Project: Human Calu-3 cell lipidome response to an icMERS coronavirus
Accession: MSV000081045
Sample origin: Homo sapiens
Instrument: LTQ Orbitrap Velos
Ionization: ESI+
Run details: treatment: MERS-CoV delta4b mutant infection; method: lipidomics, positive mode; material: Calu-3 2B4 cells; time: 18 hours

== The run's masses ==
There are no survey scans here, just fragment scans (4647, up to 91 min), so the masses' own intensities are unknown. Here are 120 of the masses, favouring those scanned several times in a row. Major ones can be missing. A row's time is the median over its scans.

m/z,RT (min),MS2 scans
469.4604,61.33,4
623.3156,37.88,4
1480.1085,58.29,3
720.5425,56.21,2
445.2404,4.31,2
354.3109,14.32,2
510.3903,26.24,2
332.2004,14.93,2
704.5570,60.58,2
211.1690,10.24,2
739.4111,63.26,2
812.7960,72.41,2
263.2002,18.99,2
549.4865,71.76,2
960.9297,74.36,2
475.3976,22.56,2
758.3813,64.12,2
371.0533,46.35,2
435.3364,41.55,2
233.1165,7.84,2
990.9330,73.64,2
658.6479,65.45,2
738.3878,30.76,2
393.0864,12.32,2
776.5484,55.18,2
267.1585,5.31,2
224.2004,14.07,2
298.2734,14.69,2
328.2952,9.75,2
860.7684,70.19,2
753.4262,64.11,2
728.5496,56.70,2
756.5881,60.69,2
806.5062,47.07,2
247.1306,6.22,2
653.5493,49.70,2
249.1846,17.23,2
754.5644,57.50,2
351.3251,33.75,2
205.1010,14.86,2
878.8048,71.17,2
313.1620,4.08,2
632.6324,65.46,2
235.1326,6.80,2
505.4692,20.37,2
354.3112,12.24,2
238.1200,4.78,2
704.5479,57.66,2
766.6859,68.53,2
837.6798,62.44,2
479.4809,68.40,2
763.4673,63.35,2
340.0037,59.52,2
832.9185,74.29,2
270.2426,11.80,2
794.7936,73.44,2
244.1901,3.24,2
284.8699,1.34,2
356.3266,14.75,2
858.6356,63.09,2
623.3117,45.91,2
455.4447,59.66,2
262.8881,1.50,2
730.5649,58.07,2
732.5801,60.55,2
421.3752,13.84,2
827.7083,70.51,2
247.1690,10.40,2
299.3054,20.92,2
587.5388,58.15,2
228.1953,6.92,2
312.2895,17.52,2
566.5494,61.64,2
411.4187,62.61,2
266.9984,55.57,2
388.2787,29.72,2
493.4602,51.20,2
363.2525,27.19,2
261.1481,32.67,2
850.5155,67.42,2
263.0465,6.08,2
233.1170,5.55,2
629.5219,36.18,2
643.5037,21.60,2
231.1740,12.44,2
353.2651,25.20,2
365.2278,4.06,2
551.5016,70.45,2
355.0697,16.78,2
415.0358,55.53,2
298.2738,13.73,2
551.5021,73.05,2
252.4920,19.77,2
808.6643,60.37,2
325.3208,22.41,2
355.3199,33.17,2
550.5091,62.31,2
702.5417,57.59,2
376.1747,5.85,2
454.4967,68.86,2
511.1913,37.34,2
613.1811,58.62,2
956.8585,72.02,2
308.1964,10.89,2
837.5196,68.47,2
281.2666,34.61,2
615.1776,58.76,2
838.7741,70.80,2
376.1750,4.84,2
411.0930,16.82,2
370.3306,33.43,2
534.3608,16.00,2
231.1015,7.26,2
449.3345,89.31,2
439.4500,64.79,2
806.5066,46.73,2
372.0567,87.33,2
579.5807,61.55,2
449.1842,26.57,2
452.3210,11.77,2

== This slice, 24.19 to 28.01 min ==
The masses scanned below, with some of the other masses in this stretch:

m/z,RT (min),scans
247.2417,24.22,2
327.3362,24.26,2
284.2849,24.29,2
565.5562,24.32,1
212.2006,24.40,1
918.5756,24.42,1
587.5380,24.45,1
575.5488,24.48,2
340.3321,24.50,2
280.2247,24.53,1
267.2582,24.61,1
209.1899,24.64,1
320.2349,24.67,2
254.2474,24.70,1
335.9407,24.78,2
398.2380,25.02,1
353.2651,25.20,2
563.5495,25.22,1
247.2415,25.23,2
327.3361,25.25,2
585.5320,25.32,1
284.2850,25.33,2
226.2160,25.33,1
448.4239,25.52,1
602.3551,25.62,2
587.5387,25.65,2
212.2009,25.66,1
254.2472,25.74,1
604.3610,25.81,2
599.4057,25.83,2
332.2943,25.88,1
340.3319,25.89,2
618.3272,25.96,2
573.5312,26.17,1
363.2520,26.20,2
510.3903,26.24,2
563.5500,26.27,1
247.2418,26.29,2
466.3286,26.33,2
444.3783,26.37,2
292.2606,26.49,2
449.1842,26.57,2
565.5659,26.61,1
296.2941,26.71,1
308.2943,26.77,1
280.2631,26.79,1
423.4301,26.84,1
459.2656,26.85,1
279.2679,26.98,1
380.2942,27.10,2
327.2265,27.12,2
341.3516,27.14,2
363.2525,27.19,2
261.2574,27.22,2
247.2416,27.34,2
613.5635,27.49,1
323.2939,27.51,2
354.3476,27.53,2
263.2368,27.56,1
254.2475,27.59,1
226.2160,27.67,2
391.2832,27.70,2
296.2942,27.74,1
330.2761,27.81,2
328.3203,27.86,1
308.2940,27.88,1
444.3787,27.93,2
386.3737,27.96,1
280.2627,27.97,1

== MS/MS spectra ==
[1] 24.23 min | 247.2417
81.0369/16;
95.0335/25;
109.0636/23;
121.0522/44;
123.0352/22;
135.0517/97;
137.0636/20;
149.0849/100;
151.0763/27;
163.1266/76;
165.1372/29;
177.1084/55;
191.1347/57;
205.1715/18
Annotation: The ion is C18H31+. A better scan would help confirm this. Much of the strong signal is not assigned to this ion.

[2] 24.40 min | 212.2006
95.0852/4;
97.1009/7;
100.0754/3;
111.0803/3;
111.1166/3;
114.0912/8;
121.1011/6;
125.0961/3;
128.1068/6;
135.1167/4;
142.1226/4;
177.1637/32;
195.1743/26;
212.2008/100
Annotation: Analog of delta-Tridecalactone (CCCCCCCCC1CCCC(=O)O1); mass difference -0.9840, +HN -O. That gives C13H25NO ([M+H]+). Suggests O replaced by NH (such as acid to amide). The link is tentative.
Assigned peaks:
  95.0852 = C7H11+
  97.1009 = C7H13+
  100.0754 = C5H10NO+
  111.1166 = C8H15+
  114.0912 = C6H12NO+
  125.0961 = C8H13O+
  128.1068 = C7H14NO+
  135.1167 = C10H15+
  142.1226 = C8H16NO+
  177.1637 = C13H21+
  195.1743 = C13H23O+
  212.2008 = C13H26NO+ precursor

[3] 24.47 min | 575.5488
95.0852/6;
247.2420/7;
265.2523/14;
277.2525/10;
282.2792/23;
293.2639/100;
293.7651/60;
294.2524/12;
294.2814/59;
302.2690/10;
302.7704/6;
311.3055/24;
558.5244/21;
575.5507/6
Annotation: Tentative composition C37H71N2O2+. A better scan would help confirm this.

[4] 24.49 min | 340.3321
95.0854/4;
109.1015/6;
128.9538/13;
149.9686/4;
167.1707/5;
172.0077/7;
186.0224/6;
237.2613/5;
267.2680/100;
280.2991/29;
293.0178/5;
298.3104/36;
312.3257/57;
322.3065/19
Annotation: Candidate ion formulas, none certain: C20H42N3O+ 0.64. The first would be C20H41N3O as [M+H]+. If C20H42N3O+: assigned product ions: 298.3104 C19H40NO+, 280.2991 C19H38N+, 267.2680 C18H35O+, 109.1015 C8H13+, 95.0854 C7H11+. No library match.

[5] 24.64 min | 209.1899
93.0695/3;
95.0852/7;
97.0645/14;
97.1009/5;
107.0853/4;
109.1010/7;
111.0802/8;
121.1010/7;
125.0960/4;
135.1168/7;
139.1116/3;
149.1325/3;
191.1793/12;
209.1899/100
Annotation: Ion C14H25O+, likely [M+H]+ of C14H24O; structure open.
Assigned peaks:
  93.0695 = C7H9+
  95.0852 = C7H11+
  97.0645 = C6H9O+
  97.1009 = C7H13+
  107.0853 = C8H11+
  109.1010 = C8H13+
  111.0802 = C7H11O+
  121.1010 = C9H13+
  125.0960 = C8H13O+
  135.1168 = C10H15+
  139.1116 = C9H15O+
  149.1325 = C11H17+
  191.1793 = C14H23+
  209.1899 = C14H25O+ precursor

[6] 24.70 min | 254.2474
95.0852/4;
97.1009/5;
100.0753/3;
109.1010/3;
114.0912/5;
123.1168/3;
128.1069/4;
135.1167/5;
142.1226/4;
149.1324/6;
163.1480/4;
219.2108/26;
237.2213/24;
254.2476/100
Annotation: Ion C16H32NO+, likely [M+H]+ of C16H31NO; structure open. Class: Fatty Acyls.
Assigned peaks:
  95.0852 = C7H11+
  97.1009 = C7H13+
  100.0753 = C5H10NO+
  109.1010 = C8H13+
  114.0912 = C6H12NO+
  123.1168 = C9H15+
  128.1069 = C7H14NO+
  135.1167 = C10H15+
  142.1226 = C8H16NO+
  219.2108 = C16H27+
  237.2213 = C16H29O+
  254.2476 = C16H32NO+ precursor

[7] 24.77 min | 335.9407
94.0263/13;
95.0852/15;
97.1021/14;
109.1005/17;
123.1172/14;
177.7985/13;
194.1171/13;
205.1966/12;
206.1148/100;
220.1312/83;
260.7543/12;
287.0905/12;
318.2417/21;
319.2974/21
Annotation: Fragments with one fitting formula: 123.1172 C9H15+, 109.1005 C8H13+, 95.0852 C7H11+. Formula: undetermined. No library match.

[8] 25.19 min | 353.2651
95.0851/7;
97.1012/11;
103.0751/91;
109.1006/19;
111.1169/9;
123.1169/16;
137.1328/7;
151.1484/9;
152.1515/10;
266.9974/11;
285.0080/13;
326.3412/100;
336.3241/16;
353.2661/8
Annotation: Fragments with one fitting formula: 151.1484 C11H19+, 137.1328 C10H17+, 123.1169 C9H15+, 111.1169 C8H15+, 109.1006 C8H13+, 103.0751 C5H11O2+, 97.1012 C7H13+, 95.0851 C7H11+. Formula: undetermined. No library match.

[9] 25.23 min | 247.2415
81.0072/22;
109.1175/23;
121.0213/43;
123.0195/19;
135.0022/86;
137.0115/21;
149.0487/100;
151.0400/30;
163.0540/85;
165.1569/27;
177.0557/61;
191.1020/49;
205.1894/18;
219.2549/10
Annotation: The ion is C18H31+. A better scan would help confirm this. Much of the strong signal is not assigned to this ion.

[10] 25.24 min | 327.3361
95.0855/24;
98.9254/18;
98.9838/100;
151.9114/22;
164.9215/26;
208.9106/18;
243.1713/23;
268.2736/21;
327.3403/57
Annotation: The ion is C20H43N2O+. A better scan would help confirm this.

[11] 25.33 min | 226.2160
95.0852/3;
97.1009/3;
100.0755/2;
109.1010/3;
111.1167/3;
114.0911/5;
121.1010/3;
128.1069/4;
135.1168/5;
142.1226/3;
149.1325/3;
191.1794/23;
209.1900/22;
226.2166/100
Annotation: The ion is C14H28NO+. Class: Fatty Acyls.
Assigned peaks:
  95.0852 = C7H11+
  97.1009 = C7H13+
  100.0755 = C5H10NO+
  109.1010 = C8H13+
  111.1167 = C8H15+
  114.0911 = C6H12NO+
  121.1010 = C9H13+
  128.1069 = C7H14NO+
  142.1226 = C8H16NO+
  149.1325 = C11H17+
  191.1794 = C14H23+
  209.1900 = C14H25O+
  226.2166 = C14H28NO+ precursor

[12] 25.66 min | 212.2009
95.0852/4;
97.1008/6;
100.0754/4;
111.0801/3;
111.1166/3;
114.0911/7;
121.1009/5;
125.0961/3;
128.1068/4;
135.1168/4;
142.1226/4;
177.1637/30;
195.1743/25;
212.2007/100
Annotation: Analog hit: delta-Tridecalactone | CCCCCCCCC1CCCC(=O)O1 | [M+H]+ | delta -0.9840 | +HN -O. Formula C13H25NO, [M+H]+. Most simply O replaced by NH (such as acid to amide), position undetermined. The scaffold is a hypothesis.
Assigned peaks:
  95.0852 = C7H11+
  97.1008 = C7H13+
  100.0754 = C5H10NO+
  111.1166 = C8H15+
  114.0911 = C6H12NO+
  125.0961 = C8H13O+
  128.1068 = C7H14NO+
  135.1168 = C10H15+
  142.1226 = C8H16NO+
  177.1637 = C13H21+
  195.1743 = C13H23O+
  212.2007 = C13H26NO+ precursor

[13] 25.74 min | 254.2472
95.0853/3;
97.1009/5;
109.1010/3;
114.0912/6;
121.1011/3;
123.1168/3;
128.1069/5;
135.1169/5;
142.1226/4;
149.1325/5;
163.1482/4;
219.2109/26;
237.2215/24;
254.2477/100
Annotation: Ion C16H32NO+, likely [M+H]+ of C16H31NO; structure open. Class: Fatty Acyls.
Assigned peaks:
  95.0853 = C7H11+
  97.1009 = C7H13+
  109.1010 = C8H13+
  114.0912 = C6H12NO+
  121.1011 = C9H13+
  123.1168 = C9H15+
  128.1069 = C7H14NO+
  135.1169 = C10H15+
  142.1226 = C8H16NO+
  219.2109 = C16H27+
  237.2215 = C16H29O+
  254.2477 = C16H32NO+ precursor

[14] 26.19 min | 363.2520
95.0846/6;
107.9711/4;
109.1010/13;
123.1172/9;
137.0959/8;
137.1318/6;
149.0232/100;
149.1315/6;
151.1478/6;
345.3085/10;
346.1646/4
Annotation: Ion C22H35O4+, likely [M+H]+ of C22H34O4; structure open. Class: Benzene and substituted derivatives.
Assigned peaks:
  95.0846 = C7H11+
  109.1010 = C8H13+
  123.1172 = C9H15+
  137.0959 = C9H13O+
  137.1318 = C10H17+
  149.0232 = C8H5O3+
  149.1315 = C11H17+
  151.1478 = C11H19+

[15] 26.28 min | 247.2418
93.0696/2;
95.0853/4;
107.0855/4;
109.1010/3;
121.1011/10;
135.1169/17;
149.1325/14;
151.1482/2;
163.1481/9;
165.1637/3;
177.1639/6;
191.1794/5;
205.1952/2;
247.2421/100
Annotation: The ion is C18H31+.
Assigned peaks:
  93.0696 = C7H9+
  95.0853 = C7H11+
  107.0855 = C8H11+
  109.1010 = C8H13+
  121.1011 = C9H13+
  135.1169 = C10H15+
  149.1325 = C11H17+
  151.1482 = C11H19+
  163.1481 = C12H19+
  165.1637 = C12H21+
  177.1639 = C13H21+
  191.1794 = C14H23+
  205.1952 = C15H25+
  247.2421 = C18H31+ precursor

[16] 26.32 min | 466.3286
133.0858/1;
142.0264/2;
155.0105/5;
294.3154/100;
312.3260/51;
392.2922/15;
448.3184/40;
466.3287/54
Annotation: Ion C23H49NO6P+, likely [M+H]+ of C23H48NO6P; structure open. Class: Glycerophospholipids.
Assigned peaks:
  155.0105 = C3H8O5P+
  294.3154 = C20H40N+
  312.3260 = C20H42NO+
  392.2922 = C20H43NO4P+
  448.3184 = C23H47NO5P+
  466.3287 = C23H49NO6P+ precursor

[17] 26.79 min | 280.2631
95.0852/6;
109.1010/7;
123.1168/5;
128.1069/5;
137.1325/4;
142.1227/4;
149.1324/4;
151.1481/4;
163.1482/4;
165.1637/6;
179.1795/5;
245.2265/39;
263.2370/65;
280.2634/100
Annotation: The ion is C18H34NO+. Class: Fatty Acyls.
Assigned peaks:
  95.0852 = C7H11+
  109.1010 = C8H13+
  123.1168 = C9H15+
  128.1069 = C7H14NO+
  137.1325 = C10H17+
  142.1227 = C8H16NO+
  149.1324 = C11H17+
  151.1481 = C11H19+
  163.1482 = C12H19+
  165.1637 = C12H21+
  179.1795 = C13H23+
  245.2265 = C18H29+
  263.2370 = C18H31O+
  280.2634 = C18H34NO+ precursor

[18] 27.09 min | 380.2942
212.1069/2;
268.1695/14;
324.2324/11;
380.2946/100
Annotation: Ion C26H38NO+, likely [M+H]+ of C26H37NO; structure open.
Assigned peaks:
  212.1069 = C14H14NO+
  268.1695 = C18H22NO+
  324.2324 = C22H30NO+
  380.2946 = C26H38NO+ precursor
Ranked candidates for C26H37NO [M+H]+:
  2-phenyl-N-(2,4,6-tritert-butylphenyl)acetamide, CC(C)(C)c1cc(C(C)(C)C)c(NC(=O)Cc2ccccc2)c(C(C)(C)C)c1, p=22%
  Cc1ccc(C(=O)Nc2c(C(C)(C)C)cc(C(C)(C)C)cc2C(C)(C)C)cc1 (in silico), p=4%
  not listed, p=74%

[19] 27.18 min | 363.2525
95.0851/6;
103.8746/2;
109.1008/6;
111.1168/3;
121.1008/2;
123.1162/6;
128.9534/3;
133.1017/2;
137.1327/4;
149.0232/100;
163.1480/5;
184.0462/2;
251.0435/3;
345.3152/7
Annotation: Ion C22H35O4+, likely [M+H]+ of C22H34O4; structure open. Class: Benzene and substituted derivatives.
Assigned peaks:
  95.0851 = C7H11+
  109.1008 = C8H13+
  123.1162 = C9H15+
  137.1327 = C10H17+
  149.0232 = C8H5O3+
  163.1480 = C12H19+
Ranked candidates for C22H34O4 [M+H]+:
  Diheptyl phthalate, CCCCCCCOC(=O)c1ccccc1C(=O)OCCCCCCC, p=9%
  2-tetradecoxycarbonylbenzoic acid, CCCCCCCCCCCCCCOC(=O)c1ccccc1C(=O)O, p=5%
  Diisoheptyl phthalate, CC(C)CCCCOC(=O)c1ccccc1C(=O)OCCCCC(C)C, p=4%
  not listed, p=82%

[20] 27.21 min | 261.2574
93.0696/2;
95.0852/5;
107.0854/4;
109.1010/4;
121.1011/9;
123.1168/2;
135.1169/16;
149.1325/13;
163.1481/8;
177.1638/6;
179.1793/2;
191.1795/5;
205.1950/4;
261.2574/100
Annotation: The ion is C19H33+. Class: Unsaturated hydrocarbons.
Assigned peaks:
  93.0696 = C7H9+
  95.0852 = C7H11+
  107.0854 = C8H11+
  109.1010 = C8H13+
  121.1011 = C9H13+
  123.1168 = C9H15+
  135.1169 = C10H15+
  149.1325 = C11H17+
  163.1481 = C12H19+
  177.1638 = C13H21+
  179.1793 = C13H23+
  191.1795 = C14H23+
  205.1950 = C15H25+
  261.2574 = C19H33+ precursor

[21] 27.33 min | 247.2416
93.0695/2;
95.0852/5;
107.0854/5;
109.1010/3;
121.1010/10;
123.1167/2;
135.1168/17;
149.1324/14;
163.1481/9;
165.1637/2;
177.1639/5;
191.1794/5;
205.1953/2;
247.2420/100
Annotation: The ion is C18H31+.
Assigned peaks:
  93.0695 = C7H9+
  95.0852 = C7H11+
  107.0854 = C8H11+
  109.1010 = C8H13+
  121.1010 = C9H13+
  123.1167 = C9H15+
  135.1168 = C10H15+
  149.1324 = C11H17+
  163.1481 = C12H19+
  165.1637 = C12H21+
  177.1639 = C13H21+
  191.1794 = C14H23+
  205.1953 = C15H25+
  247.2420 = C18H31+ precursor

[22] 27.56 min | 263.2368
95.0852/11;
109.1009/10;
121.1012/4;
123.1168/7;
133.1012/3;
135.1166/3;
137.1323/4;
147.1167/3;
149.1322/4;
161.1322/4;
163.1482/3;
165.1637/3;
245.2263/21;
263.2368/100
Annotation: The ion is C18H31O+. Class: Fatty Acyls.
Assigned peaks:
  95.0852 = C7H11+
  109.1009 = C8H13+
  121.1012 = C9H13+
  123.1168 = C9H15+
  133.1012 = C10H13+
  135.1166 = C10H15+
  137.1323 = C10H17+
  147.1167 = C11H15+
  149.1322 = C11H17+
  161.1322 = C12H17+
  163.1482 = C12H19+
  165.1637 = C12H21+
  245.2263 = C18H29+
  263.2368 = C18H31O+ precursor

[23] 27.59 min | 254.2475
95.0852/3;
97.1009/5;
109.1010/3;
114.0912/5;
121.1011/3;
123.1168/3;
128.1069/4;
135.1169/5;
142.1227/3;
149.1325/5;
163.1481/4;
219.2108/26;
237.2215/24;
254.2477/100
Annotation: Ion C16H32NO+, likely [M+H]+ of C16H31NO; structure open. Class: Fatty Acyls.
Assigned peaks:
  95.0852 = C7H11+
  97.1009 = C7H13+
  109.1010 = C8H13+
  114.0912 = C6H12NO+
  121.1011 = C9H13+
  123.1168 = C9H15+
  128.1069 = C7H14NO+
  135.1169 = C10H15+
  142.1227 = C8H16NO+
  219.2108 = C16H27+
  237.2215 = C16H29O+
  254.2477 = C16H32NO+ precursor

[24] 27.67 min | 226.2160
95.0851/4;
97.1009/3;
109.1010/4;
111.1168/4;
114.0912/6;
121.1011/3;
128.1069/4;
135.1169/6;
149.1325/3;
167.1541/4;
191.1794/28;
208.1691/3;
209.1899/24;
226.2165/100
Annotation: The ion is C14H28NO+. Class: Fatty Acyls.
Assigned peaks:
  95.0851 = C7H11+
  97.1009 = C7H13+
  109.1010 = C8H13+
  111.1168 = C8H15+
  114.0912 = C6H12NO+
  121.1011 = C9H13+
  128.1069 = C7H14NO+
  149.1325 = C11H17+
  191.1794 = C14H23+
  209.1899 = C14H25O+
  226.2165 = C14H28NO+ precursor

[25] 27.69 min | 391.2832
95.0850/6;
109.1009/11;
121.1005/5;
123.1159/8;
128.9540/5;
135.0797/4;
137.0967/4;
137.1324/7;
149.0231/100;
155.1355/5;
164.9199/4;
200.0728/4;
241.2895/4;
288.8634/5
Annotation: The ion is C24H39O4+. Class: Benzene and substituted derivatives.
Assigned peaks:
  95.0850 = C7H11+
  109.1009 = C8H13+
  121.1005 = C9H13+
  123.1159 = C9H15+
  137.0967 = C9H13O+
  137.1324 = C10H17+
  149.0231 = C8H5O3+
Ranked candidates for C24H38O4 [M+H]+:
  Diisooctyl phthalate, CC(C)CCCCCOC(=O)c1ccccc1C(=O)OCCCCCC(C)C, p=5%
  Dioctyl Phthalate, CCCCCCCCOC(=O)c1ccccc1C(=O)OCCCCCCCC, p=5%
  not listed, p=90%

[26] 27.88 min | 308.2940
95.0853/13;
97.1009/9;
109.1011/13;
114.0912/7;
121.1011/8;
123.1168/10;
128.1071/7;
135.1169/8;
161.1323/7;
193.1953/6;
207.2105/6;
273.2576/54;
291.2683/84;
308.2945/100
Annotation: The ion is C20H38NO+.
Assigned peaks:
  95.0853 = C7H11+
  97.1009 = C7H13+
  109.1011 = C8H13+
  114.0912 = C6H12NO+
  121.1011 = C9H13+
  123.1168 = C9H15+
  128.1071 = C7H14NO+
  135.1169 = C10H15+
  161.1323 = C12H17+
  193.1953 = C14H25+
  207.2105 = C15H27+
  273.2576 = C20H33+
  291.2683 = C20H35O+
  308.2945 = C20H38NO+ precursor

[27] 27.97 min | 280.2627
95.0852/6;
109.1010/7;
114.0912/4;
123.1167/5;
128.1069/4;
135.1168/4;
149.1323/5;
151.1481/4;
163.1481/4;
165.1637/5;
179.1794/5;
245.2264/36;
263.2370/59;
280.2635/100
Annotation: The ion is C18H34NO+. Class: Fatty Acyls.
Assigned peaks:
  95.0852 = C7H11+
  109.1010 = C8H13+
  114.0912 = C6H12NO+
  123.1167 = C9H15+
  128.1069 = C7H14NO+
  135.1168 = C10H15+
  149.1323 = C11H17+
  151.1481 = C11H19+
  163.1481 = C12H19+
  165.1637 = C12H21+
  179.1794 = C13H23+
  245.2264 = C18H29+
  263.2370 = C18H31O+
  280.2635 = C18H34NO+ precursor

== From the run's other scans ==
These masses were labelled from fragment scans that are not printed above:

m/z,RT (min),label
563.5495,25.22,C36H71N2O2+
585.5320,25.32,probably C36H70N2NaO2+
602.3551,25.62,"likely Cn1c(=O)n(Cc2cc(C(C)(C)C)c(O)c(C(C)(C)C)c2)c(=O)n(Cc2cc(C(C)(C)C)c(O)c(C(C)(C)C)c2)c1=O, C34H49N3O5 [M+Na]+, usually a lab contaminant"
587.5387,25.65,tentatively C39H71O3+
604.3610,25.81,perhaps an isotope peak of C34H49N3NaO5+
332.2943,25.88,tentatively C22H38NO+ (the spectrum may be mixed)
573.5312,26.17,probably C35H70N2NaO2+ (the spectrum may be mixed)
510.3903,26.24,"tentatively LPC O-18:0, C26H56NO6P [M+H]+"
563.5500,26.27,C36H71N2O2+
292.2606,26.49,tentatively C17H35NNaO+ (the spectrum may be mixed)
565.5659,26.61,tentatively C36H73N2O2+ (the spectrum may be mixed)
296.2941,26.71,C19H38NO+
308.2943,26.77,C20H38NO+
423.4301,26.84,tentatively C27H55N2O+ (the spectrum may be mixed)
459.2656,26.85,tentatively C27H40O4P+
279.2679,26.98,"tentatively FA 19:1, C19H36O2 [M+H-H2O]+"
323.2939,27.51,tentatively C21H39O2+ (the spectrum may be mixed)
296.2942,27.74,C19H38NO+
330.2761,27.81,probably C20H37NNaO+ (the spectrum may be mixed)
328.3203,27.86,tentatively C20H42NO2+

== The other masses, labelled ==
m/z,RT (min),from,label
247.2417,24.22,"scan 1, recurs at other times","probably C18H31+ (the spectrum may be mixed) (perhaps background, or a peak's tail)"
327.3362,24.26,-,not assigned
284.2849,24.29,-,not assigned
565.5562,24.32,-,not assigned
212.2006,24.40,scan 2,probably C13H25NO [M+H]+
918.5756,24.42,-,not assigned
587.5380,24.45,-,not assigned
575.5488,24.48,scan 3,tentatively C37H71N2O2+
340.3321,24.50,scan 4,not assigned
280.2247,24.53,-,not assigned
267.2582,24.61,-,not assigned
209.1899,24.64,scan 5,probably C14H24O [M+H]+
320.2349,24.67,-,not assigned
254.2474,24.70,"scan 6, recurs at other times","probably C16H31NO [M+H]+ (perhaps background, or a peak's tail)"
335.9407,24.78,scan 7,not assigned
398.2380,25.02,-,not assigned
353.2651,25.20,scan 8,not assigned
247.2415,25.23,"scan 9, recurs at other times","probably C18H31+ (the spectrum may be mixed) (perhaps background, or a peak's tail)"
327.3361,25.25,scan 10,probably C20H43N2O+
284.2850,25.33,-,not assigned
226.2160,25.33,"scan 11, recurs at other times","C14H28NO+ (perhaps background, or a peak's tail)"
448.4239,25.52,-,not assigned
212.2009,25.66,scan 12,probably C13H25NO [M+H]+
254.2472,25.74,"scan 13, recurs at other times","probably C16H31NO [M+H]+ (perhaps background, or a peak's tail)"
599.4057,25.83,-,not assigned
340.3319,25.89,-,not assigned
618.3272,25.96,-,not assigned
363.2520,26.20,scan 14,probably C22H34O4 [M+H]+
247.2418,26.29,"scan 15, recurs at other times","C18H31+ (perhaps background, or a peak's tail)"
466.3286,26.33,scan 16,probably C23H48NO6P [M+H]+
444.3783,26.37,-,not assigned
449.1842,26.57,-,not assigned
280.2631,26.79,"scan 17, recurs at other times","C18H34NO+ (perhaps background, or a peak's tail)"
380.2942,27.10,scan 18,probably C26H37NO [M+H]+
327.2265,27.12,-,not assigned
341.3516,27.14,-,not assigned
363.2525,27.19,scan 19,probably C22H34O4 [M+H]+
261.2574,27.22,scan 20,C19H33+
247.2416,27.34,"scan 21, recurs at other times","C18H31+ (perhaps background, or a peak's tail)"
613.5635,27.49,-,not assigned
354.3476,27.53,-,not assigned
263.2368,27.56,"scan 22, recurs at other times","C18H31O+ (perhaps background, or a peak's tail)"
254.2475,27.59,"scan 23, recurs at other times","probably C16H31NO [M+H]+ (perhaps background, or a peak's tail)"
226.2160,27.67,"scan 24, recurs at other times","C14H28NO+ (perhaps background, or a peak's tail)"
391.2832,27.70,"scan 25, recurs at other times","C24H39O4+ (perhaps background, or a peak's tail)"
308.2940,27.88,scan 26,C20H38NO+
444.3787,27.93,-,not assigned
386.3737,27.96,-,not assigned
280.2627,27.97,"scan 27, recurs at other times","C18H34NO+ (perhaps background, or a peak's tail)"